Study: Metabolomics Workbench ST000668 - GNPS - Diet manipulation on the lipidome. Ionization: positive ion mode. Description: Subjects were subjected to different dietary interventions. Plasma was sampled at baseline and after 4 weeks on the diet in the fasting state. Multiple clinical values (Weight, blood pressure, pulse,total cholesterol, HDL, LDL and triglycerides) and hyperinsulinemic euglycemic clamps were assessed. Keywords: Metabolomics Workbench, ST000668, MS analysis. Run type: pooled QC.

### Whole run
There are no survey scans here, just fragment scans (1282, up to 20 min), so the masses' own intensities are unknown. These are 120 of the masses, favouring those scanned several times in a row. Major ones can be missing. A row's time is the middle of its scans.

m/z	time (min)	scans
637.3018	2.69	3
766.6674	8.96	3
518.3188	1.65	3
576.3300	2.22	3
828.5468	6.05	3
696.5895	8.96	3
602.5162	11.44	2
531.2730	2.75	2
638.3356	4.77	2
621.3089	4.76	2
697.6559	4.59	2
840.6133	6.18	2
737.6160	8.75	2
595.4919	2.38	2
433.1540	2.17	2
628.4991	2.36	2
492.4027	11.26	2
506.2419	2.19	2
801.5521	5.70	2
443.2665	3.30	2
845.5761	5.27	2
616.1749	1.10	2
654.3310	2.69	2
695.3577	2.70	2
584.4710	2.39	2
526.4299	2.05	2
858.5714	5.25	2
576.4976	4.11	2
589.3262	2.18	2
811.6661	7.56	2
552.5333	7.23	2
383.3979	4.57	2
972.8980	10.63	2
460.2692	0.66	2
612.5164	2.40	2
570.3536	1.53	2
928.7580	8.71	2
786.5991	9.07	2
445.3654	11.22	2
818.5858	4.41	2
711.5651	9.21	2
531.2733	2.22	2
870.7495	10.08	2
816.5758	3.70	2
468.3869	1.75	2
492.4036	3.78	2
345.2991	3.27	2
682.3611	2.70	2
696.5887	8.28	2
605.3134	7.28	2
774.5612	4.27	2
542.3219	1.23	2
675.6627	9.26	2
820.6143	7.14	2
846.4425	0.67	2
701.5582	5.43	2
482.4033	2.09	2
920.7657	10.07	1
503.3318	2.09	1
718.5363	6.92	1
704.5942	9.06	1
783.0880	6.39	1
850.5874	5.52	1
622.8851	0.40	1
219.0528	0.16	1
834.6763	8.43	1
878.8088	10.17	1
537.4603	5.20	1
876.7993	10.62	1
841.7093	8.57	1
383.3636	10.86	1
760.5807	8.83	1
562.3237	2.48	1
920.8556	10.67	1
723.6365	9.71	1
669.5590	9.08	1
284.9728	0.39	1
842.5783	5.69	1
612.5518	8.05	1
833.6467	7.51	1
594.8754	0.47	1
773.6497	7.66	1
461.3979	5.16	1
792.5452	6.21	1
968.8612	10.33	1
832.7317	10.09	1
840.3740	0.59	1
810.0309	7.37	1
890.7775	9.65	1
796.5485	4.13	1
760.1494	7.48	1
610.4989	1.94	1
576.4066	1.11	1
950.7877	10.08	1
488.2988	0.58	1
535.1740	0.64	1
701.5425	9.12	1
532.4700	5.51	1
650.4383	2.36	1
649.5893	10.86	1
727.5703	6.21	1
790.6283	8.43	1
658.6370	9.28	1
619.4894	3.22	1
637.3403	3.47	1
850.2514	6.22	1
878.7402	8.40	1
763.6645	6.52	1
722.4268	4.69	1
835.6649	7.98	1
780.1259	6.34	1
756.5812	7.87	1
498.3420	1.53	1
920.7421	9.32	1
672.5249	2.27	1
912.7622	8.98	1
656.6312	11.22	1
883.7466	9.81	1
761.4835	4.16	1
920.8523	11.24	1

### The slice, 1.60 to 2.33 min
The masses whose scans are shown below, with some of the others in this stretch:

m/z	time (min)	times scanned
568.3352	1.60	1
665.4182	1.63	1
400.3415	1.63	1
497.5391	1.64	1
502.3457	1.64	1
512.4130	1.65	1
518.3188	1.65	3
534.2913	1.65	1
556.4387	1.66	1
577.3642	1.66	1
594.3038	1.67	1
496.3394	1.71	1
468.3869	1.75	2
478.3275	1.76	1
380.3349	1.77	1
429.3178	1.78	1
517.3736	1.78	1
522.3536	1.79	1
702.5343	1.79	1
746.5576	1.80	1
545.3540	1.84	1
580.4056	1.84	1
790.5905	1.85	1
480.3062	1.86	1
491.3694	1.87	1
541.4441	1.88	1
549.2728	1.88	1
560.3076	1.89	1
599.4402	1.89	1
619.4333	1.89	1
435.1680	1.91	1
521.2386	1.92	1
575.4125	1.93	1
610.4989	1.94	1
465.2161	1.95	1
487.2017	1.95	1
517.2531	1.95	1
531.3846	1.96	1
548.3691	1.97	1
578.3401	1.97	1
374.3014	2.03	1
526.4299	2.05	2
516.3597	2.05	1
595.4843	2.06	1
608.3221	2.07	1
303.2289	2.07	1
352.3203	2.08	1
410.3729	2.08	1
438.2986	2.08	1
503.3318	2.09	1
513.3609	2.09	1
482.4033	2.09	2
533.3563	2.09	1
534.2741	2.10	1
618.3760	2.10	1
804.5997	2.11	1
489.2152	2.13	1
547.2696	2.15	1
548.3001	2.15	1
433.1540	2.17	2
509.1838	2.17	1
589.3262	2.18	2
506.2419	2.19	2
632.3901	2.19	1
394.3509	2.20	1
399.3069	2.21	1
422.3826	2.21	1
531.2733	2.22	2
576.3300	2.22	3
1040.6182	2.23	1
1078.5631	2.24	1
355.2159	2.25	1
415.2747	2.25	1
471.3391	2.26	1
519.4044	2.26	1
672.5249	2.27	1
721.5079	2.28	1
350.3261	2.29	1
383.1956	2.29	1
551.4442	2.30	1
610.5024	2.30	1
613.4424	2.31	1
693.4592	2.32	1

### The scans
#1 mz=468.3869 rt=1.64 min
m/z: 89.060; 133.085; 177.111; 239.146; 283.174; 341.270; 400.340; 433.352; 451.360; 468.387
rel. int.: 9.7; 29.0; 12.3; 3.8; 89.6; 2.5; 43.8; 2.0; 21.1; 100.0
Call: Ion formula C24H54NO7+; adduct and structure open. Estimated probability 1.00. Likely class: Organooxygen compounds.
Fragment ions: 283.174 C12H27O7+; 400.340 C23H46NO4+; 451.360 C24H51O7+; 468.387 C24H54NO7+ (precursor)

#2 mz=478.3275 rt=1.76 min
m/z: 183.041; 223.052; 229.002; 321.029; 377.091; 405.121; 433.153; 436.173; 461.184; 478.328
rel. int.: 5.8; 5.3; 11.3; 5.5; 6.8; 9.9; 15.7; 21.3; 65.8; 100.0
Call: Ion formula C24H49NO6P+; adduct and structure open. Another ion of the same compound would help confirm this.

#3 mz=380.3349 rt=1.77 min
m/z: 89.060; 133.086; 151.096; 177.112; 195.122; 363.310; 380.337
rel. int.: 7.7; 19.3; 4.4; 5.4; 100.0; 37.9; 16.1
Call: [M+NH4]+ of C20H42O5; probably 3,6,9,12-Tetraoxatetracosan-1-ol, CCCCCCCCCCCCOCCOCCOCCOCCO or a near isomer. Estimated probability 0.79. Likely class: Organooxygen compounds.
Fragment ions: 151.096 C6H15O4+; 195.122 C8H19O5+; 363.310 C20H43O5+; 380.337 C20H46NO5+ (precursor)

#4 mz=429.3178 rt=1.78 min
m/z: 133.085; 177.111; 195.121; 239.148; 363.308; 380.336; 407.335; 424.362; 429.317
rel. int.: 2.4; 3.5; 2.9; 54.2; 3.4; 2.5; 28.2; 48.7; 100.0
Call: Best ion formula, uncertain: C22H46NaO6+. Another ion of the same compound would help confirm this.

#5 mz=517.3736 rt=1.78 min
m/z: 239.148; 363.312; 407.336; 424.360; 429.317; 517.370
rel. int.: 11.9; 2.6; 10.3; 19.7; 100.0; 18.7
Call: Best ion formula, uncertain: C26H54NaO8+. Another ion of the same compound would help confirm this. Estimated probability 0.57.
Fragment ions: 239.148 C10H23O6+; 407.336 C22H47O6+; 517.370 C26H54NaO8+ (precursor)

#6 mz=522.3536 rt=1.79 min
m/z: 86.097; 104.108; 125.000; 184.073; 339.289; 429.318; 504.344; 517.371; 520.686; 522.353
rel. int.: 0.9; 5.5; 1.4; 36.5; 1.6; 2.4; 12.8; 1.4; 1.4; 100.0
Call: Level 3: LPC 18:1 | C26H52NO7P | [M+H]+.
Fragment ions: 104.108 C5H14NO+; 184.073 C5H15NO4P+; 339.289 C21H39O3+; 504.344 C26H51NO6P+; 522.353 C26H53NO7P+ (precursor)

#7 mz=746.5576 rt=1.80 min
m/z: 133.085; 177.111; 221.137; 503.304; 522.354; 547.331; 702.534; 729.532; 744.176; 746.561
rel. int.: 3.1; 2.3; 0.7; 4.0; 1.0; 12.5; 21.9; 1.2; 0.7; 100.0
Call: Best ion formula, uncertain: C37H80NO13+. This scan alone may not settle the call. Estimated probability 0.65.
Fragment ions: 133.085 C6H13O3+; 177.111 C8H17O4+; 503.304 C22H47O12+; 547.331 C24H51O13+; 729.532 C37H77O13+; 746.561 C37H80NO13+ (precursor)
Structure candidates for C37H76O13 [M+NH4]+, most likely first: CCCCCCCCCCCCCOCCOCCOCCOCCOCCOCCOCCOCCOCCOCCOCCOCCO: 0.22; CC(C)CCCCCCCCCCOCCOCCOCCOCCOCCOCCOCCOCCOCCOCCOCCOCCO: 0.03; other: 0.75

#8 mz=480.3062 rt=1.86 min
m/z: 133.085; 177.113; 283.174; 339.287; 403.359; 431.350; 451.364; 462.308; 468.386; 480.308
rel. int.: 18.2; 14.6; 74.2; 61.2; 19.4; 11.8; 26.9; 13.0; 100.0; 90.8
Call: [M+H]+ of LPE 18:1, C23H46NO7P (rule-based lipid annotation). The chain is known only by its carbons and double bonds.
Fragment ions: 133.085 C6H13O3+; 177.113 C8H17O4+; 339.287 C21H39O3+; 480.308 C23H47NO7P+ (precursor)

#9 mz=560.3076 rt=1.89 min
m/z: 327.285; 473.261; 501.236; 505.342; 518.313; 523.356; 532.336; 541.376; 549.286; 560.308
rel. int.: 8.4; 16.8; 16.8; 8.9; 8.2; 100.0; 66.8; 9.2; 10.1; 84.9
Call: Best ion formula, uncertain: C26H52KNO7P+. Another ion of the same compound would help confirm this. Much of the strong signal is not assigned to this ion.

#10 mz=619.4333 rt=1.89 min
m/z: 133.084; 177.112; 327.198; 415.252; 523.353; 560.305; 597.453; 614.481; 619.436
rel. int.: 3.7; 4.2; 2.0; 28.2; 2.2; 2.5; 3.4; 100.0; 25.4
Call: Best ion formula, uncertain: C31H64NaO10+. Another ion of the same compound would help confirm this. Much of the strong signal is not assigned to this ion.

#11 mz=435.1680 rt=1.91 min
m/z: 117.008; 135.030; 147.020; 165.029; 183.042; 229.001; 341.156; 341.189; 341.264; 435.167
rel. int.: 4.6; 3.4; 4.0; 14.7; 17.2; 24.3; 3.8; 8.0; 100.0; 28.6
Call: Best ion formula, uncertain: C19H33O7P2+. This scan alone may not settle the call. Much of the strong signal is not assigned to this ion.

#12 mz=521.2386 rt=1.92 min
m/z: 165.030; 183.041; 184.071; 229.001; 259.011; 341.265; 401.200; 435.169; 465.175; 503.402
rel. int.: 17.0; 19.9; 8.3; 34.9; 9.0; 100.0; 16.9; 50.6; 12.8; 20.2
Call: Best ion formula, uncertain: C22H42NaO10S+. Estimated probability 0.56.
Fragment ions: 229.001 C5H9O8S+; 259.011 C6H11O9S+; 341.265 C18H38NaO4+; 401.200 C20H33O6S+; 465.175 C18H34NaO10S+
Structure candidates for C22H42O10S [M+Na]+, most likely first: CCCCCCCCCCCCOCCOCCOCCOC(=O)CC(C(=O)O)S(=O)(=O)O: 0.39; other: 0.61

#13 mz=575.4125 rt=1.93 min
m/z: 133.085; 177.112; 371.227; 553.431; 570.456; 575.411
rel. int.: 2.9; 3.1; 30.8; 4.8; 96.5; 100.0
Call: Best ion formula, uncertain: C29H60NaO9+. Another ion of the same compound would help confirm this.

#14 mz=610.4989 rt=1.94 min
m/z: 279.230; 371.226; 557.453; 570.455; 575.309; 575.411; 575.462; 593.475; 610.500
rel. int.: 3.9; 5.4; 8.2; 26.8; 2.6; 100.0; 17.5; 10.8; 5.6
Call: Ion C36H68NO6+, likely [M+NH4]+ of C36H64O6; structure open. Much of the strong signal is not assigned to this ion.

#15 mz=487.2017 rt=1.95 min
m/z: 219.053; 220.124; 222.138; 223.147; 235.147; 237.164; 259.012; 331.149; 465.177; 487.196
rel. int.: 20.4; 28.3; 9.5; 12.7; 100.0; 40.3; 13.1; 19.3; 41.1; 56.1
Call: Formula: undetermined. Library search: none.

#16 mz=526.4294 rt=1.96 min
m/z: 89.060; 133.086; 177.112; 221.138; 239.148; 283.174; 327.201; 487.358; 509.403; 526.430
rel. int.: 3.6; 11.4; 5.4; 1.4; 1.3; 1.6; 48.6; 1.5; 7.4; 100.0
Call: Ion C27H60NO8+, likely [M+NH4]+ of C27H56O8; structure open. Estimated probability 0.91. Likely class: Organooxygen compounds.
Fragment ions: 327.201 C14H31O8+; 509.403 C27H57O8+; 526.430 C27H60NO8+ (precursor)

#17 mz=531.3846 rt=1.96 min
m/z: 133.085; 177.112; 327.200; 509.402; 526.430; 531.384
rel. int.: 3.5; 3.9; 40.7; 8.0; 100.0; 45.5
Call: Ion formula C27H56NaO8+; adduct and structure open. Another ion of the same compound would help confirm this. Much of the strong signal is not assigned to this ion.

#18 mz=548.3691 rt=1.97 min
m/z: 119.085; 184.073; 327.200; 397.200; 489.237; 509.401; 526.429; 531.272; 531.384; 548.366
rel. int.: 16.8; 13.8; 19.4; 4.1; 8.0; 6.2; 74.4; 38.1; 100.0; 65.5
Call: Best ion formula, uncertain: C28H55NO7P+. Much of the strong signal is not assigned to this ion.

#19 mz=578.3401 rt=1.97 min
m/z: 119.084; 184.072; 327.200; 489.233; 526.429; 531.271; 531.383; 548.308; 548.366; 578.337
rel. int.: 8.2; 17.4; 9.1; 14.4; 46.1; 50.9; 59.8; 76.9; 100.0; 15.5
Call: Best ion formula, uncertain: C28H53NO9P+. This scan alone may not settle the call. Much of the strong signal is not assigned to this ion.

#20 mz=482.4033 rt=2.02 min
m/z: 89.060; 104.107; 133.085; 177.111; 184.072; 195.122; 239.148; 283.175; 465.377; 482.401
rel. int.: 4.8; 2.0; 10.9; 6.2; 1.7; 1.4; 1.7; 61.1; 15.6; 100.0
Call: Ion C25H56NO7+, likely [M+NH4]+ of C25H52O7; structure open. Estimated probability 0.94. Likely class: Organooxygen compounds.
Fragment ions: 283.175 C12H27O7+; 465.377 C25H53O7+; 482.401 C25H56NO7+ (precursor)
Structure candidates for C25H52O7 [M+NH4]+, most likely first: CCCCCCCCCCCCCOCCOCCOCCOCCOCCOCCO: 0.22; CCCCCCCCCCCC(C)OCCOCCOCCOCCOCCOCCO (in silico): 0.10; other: 0.68

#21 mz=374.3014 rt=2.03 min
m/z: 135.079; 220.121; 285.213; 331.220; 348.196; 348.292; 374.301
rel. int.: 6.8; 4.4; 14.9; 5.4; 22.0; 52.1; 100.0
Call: Best ion formula, uncertain: C22H41NNaO2+. Another ion of the same compound would help confirm this.

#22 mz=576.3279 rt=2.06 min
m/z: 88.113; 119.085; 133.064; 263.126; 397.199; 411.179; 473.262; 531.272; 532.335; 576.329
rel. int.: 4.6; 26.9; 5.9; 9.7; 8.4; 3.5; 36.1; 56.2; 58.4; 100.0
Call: Mass differences fit C2H7N to 531.272. Small ions: 119.085 C9H11+, 88.113 C5H14N+. Formula candidates: C28H51NO9P+ 0.25. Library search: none.

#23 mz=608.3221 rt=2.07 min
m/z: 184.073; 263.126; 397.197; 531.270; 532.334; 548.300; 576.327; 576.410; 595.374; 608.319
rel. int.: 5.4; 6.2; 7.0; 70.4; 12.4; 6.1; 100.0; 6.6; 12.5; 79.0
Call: Formula candidates: C35H46NO8+ 0.12. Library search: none.

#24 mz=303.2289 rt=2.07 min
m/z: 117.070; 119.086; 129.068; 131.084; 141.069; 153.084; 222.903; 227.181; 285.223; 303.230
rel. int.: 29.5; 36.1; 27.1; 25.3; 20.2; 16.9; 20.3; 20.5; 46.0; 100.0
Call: Best ion formula, uncertain: C20H31O2+. Estimated probability 0.70.
Fragment ions: 117.070 C9H9+; 119.086 C9H11+; 129.068 C10H9+; 131.084 C10H11+; 141.069 C11H9+; 285.223 C20H29O+; 303.230 C20H31O2+ (precursor)

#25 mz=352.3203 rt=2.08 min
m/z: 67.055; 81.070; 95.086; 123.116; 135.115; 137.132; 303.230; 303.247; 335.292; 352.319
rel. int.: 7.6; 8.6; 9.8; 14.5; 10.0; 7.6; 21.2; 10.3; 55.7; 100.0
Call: Best ion formula, uncertain: C22H42NO2+. Estimated probability 0.78.
Fragment ions: 67.055 C5H7+; 81.070 C6H9+; 95.086 C7H11+; 123.116 C9H15+; 135.115 C10H15+; 137.132 C10H17+; 335.292 C22H39O2+; 352.319 C22H42NO2+ (precursor)

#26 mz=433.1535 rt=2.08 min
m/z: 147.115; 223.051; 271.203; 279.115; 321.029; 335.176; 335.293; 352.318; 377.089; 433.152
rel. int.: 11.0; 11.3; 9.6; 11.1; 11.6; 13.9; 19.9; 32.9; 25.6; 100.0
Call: Mass differences fit H3PO4 to 335.176. Formula: undetermined. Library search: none.

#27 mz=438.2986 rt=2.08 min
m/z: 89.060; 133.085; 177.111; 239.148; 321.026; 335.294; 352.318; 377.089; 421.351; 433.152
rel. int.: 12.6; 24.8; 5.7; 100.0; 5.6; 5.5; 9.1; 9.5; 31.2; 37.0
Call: Best ion formula, uncertain: C21H45NO6P+.

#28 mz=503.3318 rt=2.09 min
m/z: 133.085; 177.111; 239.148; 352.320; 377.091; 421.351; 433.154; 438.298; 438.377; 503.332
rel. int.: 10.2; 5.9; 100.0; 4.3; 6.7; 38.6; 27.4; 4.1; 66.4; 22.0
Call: Elutes with scan 20, and together they fit one molecule, C25H52O7, as [M+NH4]+ there and [M+K]+ here. So this ion is probably C25H52KO7+.
Fragment ions: 239.148 C10H23O6+; 421.351 C23H49O6+; 503.332 C25H52KO7+ (precursor)

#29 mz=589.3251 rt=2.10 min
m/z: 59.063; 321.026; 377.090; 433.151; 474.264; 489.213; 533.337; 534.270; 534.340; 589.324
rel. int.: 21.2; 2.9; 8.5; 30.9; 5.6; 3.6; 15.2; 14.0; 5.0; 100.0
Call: Best ion formula, uncertain: C35H45N2O6+. Another ion of the same compound would help confirm this. Estimated probability 0.77.
Fragment ions: 474.264 C30H36NO4+; 533.337 C33H45N2O4+; 589.324 C35H45N2O6+ (precursor)

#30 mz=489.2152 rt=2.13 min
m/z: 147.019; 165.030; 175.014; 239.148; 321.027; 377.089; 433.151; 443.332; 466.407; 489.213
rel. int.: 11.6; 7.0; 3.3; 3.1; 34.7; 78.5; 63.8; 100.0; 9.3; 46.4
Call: Best ion formula, uncertain: C23H39O7P2+. Another ion of the same compound would help confirm this. Estimated probability 0.77.
Fragment ions: 147.019 C5H8O3P+; 165.030 C5H10O4P+; 321.027 C11H15O7P2+; 377.089 C15H23O7P2+; 433.151 C19H31O7P2+; 489.213 C23H39O7P2+ (precursor)

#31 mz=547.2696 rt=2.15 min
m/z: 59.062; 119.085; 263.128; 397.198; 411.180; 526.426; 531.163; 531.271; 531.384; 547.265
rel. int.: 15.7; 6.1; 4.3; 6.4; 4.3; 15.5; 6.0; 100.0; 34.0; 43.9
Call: Best ion formula, uncertain: C25H45N2O7P2+. Another ion of the same compound would help confirm this.

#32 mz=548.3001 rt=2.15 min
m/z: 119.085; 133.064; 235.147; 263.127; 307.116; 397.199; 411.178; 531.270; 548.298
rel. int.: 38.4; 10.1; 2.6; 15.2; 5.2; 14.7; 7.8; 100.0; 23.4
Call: Ion C33H42NO6+, likely [M+NH4]+ of C33H38O6; structure open. Estimated probability 0.90.
Fragment ions: 119.085 C9H11+; 133.064 C9H9O+; 263.127 C15H19O4+; 307.116 C16H19O6+; 397.199 C24H29O5+; 411.178 C24H27O6+; 531.270 C33H39O6+; 548.298 C33H42NO6+ (precursor)

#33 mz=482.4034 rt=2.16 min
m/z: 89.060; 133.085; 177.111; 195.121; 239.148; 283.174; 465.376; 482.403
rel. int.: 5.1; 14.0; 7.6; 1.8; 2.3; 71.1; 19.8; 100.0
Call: Ion C25H56NO7+, likely [M+NH4]+ of C25H52O7; structure open. Estimated probability 0.94. Likely class: Organooxygen compounds.
Fragment ions: 283.174 C12H27O7+; 465.376 C25H53O7+; 482.403 C25H56NO7+ (precursor)
Structure candidates for C25H52O7 [M+NH4]+, most likely first: CCCCCCCCCCCCCOCCOCCOCCOCCOCCOCCO: 0.22; CCCCCCCCCCCC(C)OCCOCCOCCOCCOCCOCCO (in silico): 0.10; other: 0.68

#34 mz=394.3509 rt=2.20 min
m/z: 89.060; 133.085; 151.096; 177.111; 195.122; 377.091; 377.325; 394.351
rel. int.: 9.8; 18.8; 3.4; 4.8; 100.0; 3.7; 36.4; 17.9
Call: Ion C21H48NO5+, likely [M+NH4]+ of C21H44O5; structure open. Estimated probability 0.95. Likely class: Organooxygen compounds.
Fragment ions: 195.122 C8H19O5+; 377.325 C21H45O5+; 394.351 C21H48NO5+ (precursor)
Structure candidates for C21H44O5 [M+NH4]+, most likely first: 2-[2-[2-(2-tridecoxyethoxy)ethoxy]ethoxy]ethanol, CCCCCCCCCCCCCOCCOCCOCCOCCO: 0.26; 2-[2-[2-[2-(11-methyldodecoxy)ethoxy]ethoxy]ethoxy]ethanol, CC(C)CCCCCCCCCCOCCOCCOCCOCCO: 0.03; other: 0.71

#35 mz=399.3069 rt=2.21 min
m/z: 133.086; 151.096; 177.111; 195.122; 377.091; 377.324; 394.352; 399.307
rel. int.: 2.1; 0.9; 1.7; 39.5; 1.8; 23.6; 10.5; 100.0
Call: Appears at about the same time as scan 34, and together they fit one molecule, C21H44O5, as [M+NH4]+ there and [M+Na]+ here. The ion is then C21H44NaO5+.
Fragment ions: 195.122 C8H19O5+; 399.307 C21H44NaO5+ (precursor)

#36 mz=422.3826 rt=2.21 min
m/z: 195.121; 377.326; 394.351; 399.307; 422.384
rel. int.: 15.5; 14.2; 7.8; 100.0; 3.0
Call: Best ion formula, uncertain: C23H52NO5+. This scan alone may not settle the call. Much of the strong signal is not assigned to this ion.

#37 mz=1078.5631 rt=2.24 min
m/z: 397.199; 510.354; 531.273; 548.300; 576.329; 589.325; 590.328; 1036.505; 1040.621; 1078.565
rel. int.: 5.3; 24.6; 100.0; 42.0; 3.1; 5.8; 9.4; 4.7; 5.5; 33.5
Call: Best ion formula, uncertain: C66H80NO12+. Another ion of the same compound would help confirm this. Much of the strong signal is not assigned to this ion.

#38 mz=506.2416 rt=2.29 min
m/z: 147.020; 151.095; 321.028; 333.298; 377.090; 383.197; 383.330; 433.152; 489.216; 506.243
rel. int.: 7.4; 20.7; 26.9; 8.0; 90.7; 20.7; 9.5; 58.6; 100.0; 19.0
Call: Ion C23H42NO7P2+, likely [M+NH4]+ of C23H38O7P2; structure open. Estimated probability 0.80.
Fragment ions: 147.020 C5H8O3P+; 151.095 C6H15O4+; 321.028 C11H15O7P2+; 377.090 C15H23O7P2+; 433.152 C19H31O7P2+; 489.216 C23H39O7P2+; 506.243 C23H42NO7P2+ (precursor)
Structure candidates for C23H38O7P2 [M+NH4]+, most likely first: CC(C)(C)c1cc(C(C)(C)C)c(OP2OCC3(CO2)COP(=O)(O)OC3)c(C(C)(C)C)c1 (in silico): 0.18; other: 0.82

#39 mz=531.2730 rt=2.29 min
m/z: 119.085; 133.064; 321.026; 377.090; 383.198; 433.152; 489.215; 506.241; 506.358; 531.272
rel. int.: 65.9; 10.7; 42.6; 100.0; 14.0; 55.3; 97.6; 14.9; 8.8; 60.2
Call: Comes out with scan 32, and the two masses fit one molecule, C33H38O6, as [M+NH4]+ there and [M+H]+ here. The ion is then C33H39O6+.

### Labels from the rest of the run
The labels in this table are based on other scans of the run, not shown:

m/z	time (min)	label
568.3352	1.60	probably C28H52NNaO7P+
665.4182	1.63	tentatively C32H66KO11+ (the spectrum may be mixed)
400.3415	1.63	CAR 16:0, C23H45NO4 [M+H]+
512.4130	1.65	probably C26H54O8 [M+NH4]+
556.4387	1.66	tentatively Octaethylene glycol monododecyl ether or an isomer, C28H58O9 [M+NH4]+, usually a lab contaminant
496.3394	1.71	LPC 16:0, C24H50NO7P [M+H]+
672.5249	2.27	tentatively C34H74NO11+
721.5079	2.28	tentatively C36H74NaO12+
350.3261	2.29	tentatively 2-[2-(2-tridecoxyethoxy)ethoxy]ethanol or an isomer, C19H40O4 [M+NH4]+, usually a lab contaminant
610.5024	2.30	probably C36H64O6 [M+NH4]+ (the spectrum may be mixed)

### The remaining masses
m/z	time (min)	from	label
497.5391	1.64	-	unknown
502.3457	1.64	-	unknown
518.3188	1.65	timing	probably [M+Na]+ of the molecule that gives 496.3394 (LPC 16:0)
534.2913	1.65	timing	probably [M+K]+ of the molecule that gives 496.3394 (LPC 16:0)
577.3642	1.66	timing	probably [M+K]+ of the molecule that gives 556.4387 (tentatively Octaethylene glycol monododecyl ether or an isomer), usually a lab contaminant
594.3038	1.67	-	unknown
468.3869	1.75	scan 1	C24H54NO7+
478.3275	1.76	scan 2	probably C24H49NO6P+
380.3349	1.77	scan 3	likely 3,6,9,12-Tetraoxatetracosan-1-ol or an isomer, C20H42O5 [M+NH4]+, usually a lab contaminant
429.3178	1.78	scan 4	tentatively C22H46NaO6+
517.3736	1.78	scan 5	tentatively C26H54NaO8+
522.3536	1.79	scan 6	LPC 18:1, C26H52NO7P [M+H]+
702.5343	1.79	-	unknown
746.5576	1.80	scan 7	tentatively C37H80NO13+
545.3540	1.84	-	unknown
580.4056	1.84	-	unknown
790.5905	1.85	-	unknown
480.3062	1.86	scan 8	LPE 18:1, C23H46NO7P [M+H]+
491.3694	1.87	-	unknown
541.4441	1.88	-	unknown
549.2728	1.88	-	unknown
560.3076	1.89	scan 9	tentatively C26H52KNO7P+ (the spectrum may be mixed)
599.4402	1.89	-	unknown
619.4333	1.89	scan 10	tentatively C31H64NaO10+ (the spectrum may be mixed)
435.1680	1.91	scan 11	tentatively C19H33O7P2+ (the spectrum may be mixed)
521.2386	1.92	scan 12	tentatively C22H42NaO10S+
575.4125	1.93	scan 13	tentatively C29H60NaO9+
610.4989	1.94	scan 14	probably C36H64O6 [M+NH4]+ (the spectrum may be mixed)
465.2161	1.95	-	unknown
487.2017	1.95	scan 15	unknown
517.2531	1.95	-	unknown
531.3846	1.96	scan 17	probably C27H56NaO8+ (the spectrum may be mixed)
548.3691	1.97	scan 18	tentatively C28H55NO7P+ (the spectrum may be mixed)
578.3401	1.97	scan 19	tentatively C28H53NO9P+ (the spectrum may be mixed)
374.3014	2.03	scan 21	tentatively C22H41NNaO2+
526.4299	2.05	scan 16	probably C27H56O8 [M+NH4]+
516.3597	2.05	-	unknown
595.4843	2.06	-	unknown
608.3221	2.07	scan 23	unknown
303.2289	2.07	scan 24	tentatively C20H31O2+
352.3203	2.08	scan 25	tentatively C22H42NO2+
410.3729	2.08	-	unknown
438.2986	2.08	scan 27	tentatively C21H45NO6P+
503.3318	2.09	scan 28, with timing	probably [M+K]+ of the molecule that gives 482.4033 (C25H52O7)
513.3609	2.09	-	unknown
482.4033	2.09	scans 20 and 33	probably C25H52O7 [M+NH4]+
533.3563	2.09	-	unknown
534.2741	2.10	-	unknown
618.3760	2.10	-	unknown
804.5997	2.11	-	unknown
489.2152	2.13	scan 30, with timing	probably [M+H]+ of the molecule that gives 506.2419 (C23H38O7P2)
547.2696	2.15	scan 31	tentatively C25H45N2O7P2+
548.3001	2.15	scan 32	probably C33H38O6 [M+NH4]+
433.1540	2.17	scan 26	unknown
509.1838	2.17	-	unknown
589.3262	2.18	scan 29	tentatively C35H45N2O6+
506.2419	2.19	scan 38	probably C23H38O7P2 [M+NH4]+
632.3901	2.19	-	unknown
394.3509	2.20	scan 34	probably C21H44O5 [M+NH4]+
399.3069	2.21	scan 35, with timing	probably [M+Na]+ of the molecule that gives 394.3509 (C21H44O5)
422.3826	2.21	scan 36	tentatively C23H52NO5+ (the spectrum may be mixed)
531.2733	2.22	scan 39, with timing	probably [M+H]+ of the molecule that gives 548.3001 (C33H38O6)
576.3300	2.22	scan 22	unknown
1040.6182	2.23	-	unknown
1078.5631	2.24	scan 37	tentatively C66H80NO12+ (the spectrum may be mixed)
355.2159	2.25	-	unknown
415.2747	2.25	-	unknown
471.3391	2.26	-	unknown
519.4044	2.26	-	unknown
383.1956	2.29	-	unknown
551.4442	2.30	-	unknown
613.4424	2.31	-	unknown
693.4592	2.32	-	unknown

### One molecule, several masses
- At 1.66 min, 2 masses probably come from one molecule, tentatively Octaethylene glycol monododecyl ether or an isomer (C28H58O9), usually a lab contaminant: 556.4387 [M+NH4]+ and 577.3642 [M+K]+.
- At 1.71 min, 3 masses probably come from one molecule, LPC 16:0 (C24H50NO7P): 496.3394 [M+H]+, 518.3188 [M+Na]+ and 534.2913 [M+K]+.
- At 2.09 min, 2 masses probably come from one molecule, C25H52O7: 482.4033 [M+NH4]+ and 503.3318 [M+K]+.
- At 2.15 min, 2 masses probably come from one molecule, C33H38O6: 548.3001 [M+NH4]+ and 531.2733 [M+H]+.
- At 2.19 min, 2 masses probably come from one molecule, C23H38O7P2: 506.2419 [M+NH4]+ and 489.2152 [M+H]+.
- At 2.20 min, 2 masses probably come from one molecule, C21H44O5: 394.3509 [M+NH4]+ and 399.3069 [M+Na]+.